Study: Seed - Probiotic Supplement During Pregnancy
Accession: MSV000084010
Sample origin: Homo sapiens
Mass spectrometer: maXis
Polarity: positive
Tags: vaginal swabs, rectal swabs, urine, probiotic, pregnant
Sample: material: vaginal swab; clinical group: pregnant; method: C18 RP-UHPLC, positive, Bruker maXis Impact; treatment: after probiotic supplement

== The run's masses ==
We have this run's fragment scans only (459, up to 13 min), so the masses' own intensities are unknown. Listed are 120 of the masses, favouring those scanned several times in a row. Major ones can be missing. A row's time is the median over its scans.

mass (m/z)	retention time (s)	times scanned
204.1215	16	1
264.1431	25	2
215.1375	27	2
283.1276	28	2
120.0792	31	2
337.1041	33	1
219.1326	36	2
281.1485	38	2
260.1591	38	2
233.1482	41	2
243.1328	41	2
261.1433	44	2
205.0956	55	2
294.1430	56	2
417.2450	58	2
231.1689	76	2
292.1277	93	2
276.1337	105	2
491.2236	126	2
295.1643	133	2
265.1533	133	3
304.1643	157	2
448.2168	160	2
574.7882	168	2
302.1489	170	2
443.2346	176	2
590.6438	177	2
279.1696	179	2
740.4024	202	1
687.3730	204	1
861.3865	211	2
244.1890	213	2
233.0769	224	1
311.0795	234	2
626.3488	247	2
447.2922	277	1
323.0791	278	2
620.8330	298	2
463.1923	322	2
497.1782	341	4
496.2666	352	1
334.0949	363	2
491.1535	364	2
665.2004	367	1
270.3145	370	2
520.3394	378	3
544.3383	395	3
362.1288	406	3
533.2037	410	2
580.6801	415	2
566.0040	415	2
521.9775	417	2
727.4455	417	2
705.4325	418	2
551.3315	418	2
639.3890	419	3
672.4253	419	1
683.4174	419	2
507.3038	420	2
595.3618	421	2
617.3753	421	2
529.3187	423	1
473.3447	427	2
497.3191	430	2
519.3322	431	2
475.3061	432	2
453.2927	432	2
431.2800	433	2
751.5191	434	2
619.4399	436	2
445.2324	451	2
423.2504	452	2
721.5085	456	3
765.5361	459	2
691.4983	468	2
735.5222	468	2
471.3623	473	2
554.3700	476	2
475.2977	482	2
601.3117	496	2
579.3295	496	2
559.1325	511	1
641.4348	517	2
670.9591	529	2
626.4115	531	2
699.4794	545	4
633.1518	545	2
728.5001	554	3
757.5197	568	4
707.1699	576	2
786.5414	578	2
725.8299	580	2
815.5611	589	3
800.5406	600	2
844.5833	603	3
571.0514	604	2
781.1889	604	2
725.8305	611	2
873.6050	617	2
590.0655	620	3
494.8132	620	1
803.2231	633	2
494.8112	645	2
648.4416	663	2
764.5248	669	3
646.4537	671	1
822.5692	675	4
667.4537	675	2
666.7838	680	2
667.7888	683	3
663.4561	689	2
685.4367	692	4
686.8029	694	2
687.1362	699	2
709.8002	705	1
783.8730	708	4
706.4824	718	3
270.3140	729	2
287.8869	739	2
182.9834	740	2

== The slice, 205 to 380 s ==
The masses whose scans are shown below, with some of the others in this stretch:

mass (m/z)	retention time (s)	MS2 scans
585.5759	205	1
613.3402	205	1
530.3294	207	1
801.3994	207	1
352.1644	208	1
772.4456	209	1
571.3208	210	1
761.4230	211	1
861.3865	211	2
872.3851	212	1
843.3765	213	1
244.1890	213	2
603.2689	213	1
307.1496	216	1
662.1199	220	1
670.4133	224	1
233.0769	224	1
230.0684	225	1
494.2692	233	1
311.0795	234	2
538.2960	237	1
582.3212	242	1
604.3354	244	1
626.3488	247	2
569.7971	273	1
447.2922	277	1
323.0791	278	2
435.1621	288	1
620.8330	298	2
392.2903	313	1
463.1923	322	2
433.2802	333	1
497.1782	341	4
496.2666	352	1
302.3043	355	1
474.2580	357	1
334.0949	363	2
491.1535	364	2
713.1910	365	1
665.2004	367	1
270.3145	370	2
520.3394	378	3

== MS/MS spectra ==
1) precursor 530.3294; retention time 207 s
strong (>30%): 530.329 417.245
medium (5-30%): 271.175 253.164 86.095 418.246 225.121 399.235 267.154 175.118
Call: C23H44N7O7+; most likely C23H43N7O7 as [M+H]+. No structure assigned.
Assigned peaks: 86.095 = C5H12N+; 175.118 = C6H15N4O2+; 225.121 = C11H17N2O3+; 530.329 = C23H44N7O7+ (precursor)

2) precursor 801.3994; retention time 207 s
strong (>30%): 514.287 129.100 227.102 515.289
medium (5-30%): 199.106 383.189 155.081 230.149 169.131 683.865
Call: Formula: undetermined. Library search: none.

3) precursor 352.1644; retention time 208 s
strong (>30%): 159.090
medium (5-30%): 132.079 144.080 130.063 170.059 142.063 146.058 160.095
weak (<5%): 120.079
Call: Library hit: Trp-Phe; C20H21N3O3; [M+H]+; NC(Cc1c[nH]c2ccccc12)C(=O)NC(Cc1ccccc1)C(=O)O. Belongs to Carboxylic acids and derivatives.
Assigned peaks: 120.079 = C8H10N+ phenylalanine immonium; 130.063 = C9H8N+ indolylmethyl (quinolinium); 132.079 = C9H10N+ from *Cc1c[nH]c2ccccc12; 142.063 = C10H8N+; 144.080 = C10H10N+; 146.058 = C9H8NO+; 159.090 = C10H11N2+ tryptophan immonium; 170.059 = C11H8NO+

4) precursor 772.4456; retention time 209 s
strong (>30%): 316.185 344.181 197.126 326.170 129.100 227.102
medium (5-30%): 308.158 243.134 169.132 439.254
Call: Formula: undetermined. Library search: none.

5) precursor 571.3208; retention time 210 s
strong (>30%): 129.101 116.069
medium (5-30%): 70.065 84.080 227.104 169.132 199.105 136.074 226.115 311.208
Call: Small ions: 116.069 C5H10NO2+, 84.080 C5H10N+, 70.065 C4H8N+. Possible markers: 84.080 (lysine or pipecolate immonium), 70.065 (proline immonium). Formula: undetermined. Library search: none.

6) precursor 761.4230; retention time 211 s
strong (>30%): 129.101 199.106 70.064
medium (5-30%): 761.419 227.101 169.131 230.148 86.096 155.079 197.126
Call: Small ions: 86.096 C5H12N+, 70.064 C4H8N+. Possible markers: 86.096 (leucine or isoleucine immonium), 70.064 (proline immonium). Formula: undetermined. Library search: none.

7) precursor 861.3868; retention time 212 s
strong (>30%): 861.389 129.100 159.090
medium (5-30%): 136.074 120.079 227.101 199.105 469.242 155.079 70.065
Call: Small ions: 70.065 C4H8N+. Possible markers: 70.065 (proline immonium). Formula: undetermined. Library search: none.

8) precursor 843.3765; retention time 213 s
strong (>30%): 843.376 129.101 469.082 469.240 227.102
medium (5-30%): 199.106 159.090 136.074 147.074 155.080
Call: Formula: undetermined. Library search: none.

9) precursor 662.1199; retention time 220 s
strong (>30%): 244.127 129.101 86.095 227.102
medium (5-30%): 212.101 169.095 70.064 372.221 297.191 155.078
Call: Small ions: 86.095 C5H12N+, 70.064 C4H8N+. Possible markers: 86.095 (leucine or isoleucine immonium), 70.064 (proline immonium). Formula: undetermined. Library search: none.

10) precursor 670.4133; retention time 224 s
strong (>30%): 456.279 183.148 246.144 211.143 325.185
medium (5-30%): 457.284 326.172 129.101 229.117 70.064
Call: C31H56N7O9+; most likely C31H55N7O9 as [M+H]+. No structure assigned.
Assigned peaks: 70.064 = C4H8N+; 129.101 = C6H13N2O+; 183.148 = C10H19N2O+; 211.143 = C11H19N2O2+; 456.279 = C21H38N5O6+

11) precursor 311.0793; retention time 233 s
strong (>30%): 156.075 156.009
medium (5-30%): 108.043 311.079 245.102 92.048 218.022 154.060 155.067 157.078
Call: [M+H]+ of C12H14N4O4S, probably Sulfadimethoxine, COc1cc(NS(=O)(=O)c2ccc(N)cc2)nc(OC)n1. Likely class: Benzene and substituted derivatives.
Candidates for C12H14N4O4S [M+H]+, with the chance of each: Sulfadimethoxine, COc1cc(NS(=O)(=O)c2ccc(N)cc2)nc(OC)n1, p=79%; sulphamoprine, COc1cc(OC)nc(NS(=O)(=O)c2ccc(N)cc2)n1, p=9%; Sulfadoxine, COc1ncnc(NS(=O)(=O)c2ccc(N)cc2)c1OC, p=5%; none of these, p=7%
Assigned peaks: 92.048 = C6H6N+ from *c1ccc(N)cc1; 108.043 = C6H6NO+; 154.060 = C6H8N3O2+ from *Nc1cc(OC)nc(OC)n1; 156.009 = C6H6NO2S+ from *S(=O)(=O)c1ccc(N)cc1; 156.075 = C6H10N3O2+ from *Nc1cc(OC)nc(OC)n1; 218.022 = C6H8N3O4S+ from *S(=O)(=O)Nc1cc(OC)nc(OC)n1; 245.102 = C12H13N4O2+ (H2O2S lost); 311.079 = C12H15N4O4S+ (precursor)

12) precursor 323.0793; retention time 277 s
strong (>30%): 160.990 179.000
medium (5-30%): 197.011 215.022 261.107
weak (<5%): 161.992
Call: Reads as metal adduct ion.

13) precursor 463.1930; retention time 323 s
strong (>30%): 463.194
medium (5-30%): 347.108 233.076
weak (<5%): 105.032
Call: C22H32NaO9+; most likely C22H32O9 as [M+Na]+. No structure assigned. This scan alone may not settle the call.
Assigned peaks: 105.032 = C7H5O+; 347.108 = C16H20NaO7+; 463.194 = C22H32NaO9+ (precursor)

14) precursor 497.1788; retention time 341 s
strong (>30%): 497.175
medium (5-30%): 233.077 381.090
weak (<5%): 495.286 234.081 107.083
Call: C25H30NaO9+; most likely C25H30O9 as [M+Na]+. No structure assigned. This scan alone may not settle the call.
Assigned peaks: 381.090 = C19H18NaO7+; 497.175 = C25H30NaO9+ (precursor)

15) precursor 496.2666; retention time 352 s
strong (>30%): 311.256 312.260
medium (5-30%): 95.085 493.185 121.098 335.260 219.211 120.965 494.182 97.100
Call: The ion is C22H43NO9P+. Likely class: Glycerophospholipids.
Assigned peaks: 95.085 = C7H11+; 97.100 = C7H13+; 120.965 = C2H2O4P+; 311.256 = C19H35O3+

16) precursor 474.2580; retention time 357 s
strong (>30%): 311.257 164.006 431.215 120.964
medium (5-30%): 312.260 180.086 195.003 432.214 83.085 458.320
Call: C21H42NNaO7P+; most likely C21H42NO7P as [M+Na]+. No structure assigned. Likely class: Glycerophospholipids.
Assigned peaks: 83.085 = C6H11+; 164.006 = C2H8NNaO4P+; 311.257 = C19H35O3+; 431.215 = C19H37NaO7P+ (C2H5N lost)

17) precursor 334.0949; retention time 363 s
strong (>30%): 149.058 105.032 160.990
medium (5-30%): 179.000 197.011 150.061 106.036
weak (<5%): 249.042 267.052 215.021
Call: Formula: undetermined. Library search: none.

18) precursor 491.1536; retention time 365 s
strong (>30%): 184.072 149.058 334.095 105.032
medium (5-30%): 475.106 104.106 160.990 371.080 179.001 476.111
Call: Small ions: 104.106 C5H14NO+. Possible markers: 104.106 (choline). Formula: undetermined. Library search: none.

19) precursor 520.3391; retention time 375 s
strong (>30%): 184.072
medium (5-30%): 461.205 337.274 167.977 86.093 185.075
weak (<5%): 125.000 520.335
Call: Probably LPC 18:2, C26H50NO7P, as [M+H]+.
Assigned peaks: 125.000 = C2H6O4P+; 520.335 = C26H51NO7P+ (precursor)

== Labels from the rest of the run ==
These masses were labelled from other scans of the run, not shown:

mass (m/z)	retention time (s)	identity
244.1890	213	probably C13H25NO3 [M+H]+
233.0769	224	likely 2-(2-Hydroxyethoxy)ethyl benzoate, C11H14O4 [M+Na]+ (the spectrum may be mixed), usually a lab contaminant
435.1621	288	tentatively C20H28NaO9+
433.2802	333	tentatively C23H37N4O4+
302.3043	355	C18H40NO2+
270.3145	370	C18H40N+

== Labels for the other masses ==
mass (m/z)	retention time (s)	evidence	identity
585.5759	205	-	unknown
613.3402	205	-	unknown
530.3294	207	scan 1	probably C23H43N7O7 [M+H]+
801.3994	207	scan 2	unknown
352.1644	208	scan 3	putatively Trp-Phe, C20H21N3O3 [M+H]+
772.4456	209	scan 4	unknown
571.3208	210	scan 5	unknown
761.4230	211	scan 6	unknown
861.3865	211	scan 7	unknown
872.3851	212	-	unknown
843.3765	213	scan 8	unknown
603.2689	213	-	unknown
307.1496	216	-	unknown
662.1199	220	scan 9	unknown
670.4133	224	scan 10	probably C31H55N7O9 [M+H]+
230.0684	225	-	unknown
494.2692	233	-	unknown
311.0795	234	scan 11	likely Sulfadimethoxine, C12H14N4O4S [M+H]+, often an added standard
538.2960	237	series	likely a PEG-type polymer or detergent, one of a series 44.026 Da apart in neutral mass
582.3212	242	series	likely a PEG-type polymer or detergent, one of a series 44.026 Da apart in neutral mass
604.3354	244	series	likely a PEG-type polymer or detergent, one of a series 44.026 Da apart in neutral mass
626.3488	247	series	likely a PEG-type polymer or detergent, one of a series 44.026 Da apart in neutral mass
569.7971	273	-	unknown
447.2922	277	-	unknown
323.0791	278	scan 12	probably a metal adduct ion
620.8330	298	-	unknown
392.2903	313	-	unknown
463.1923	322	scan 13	probably C22H32O9 [M+Na]+
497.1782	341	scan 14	probably C25H30O9 [M+Na]+
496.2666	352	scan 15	C22H43NO9P+
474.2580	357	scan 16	probably C21H42NO7P [M+Na]+
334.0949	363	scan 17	unknown
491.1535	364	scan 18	unknown
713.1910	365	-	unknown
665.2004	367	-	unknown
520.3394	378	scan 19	likely LPC 18:2, C26H50NO7P [M+H]+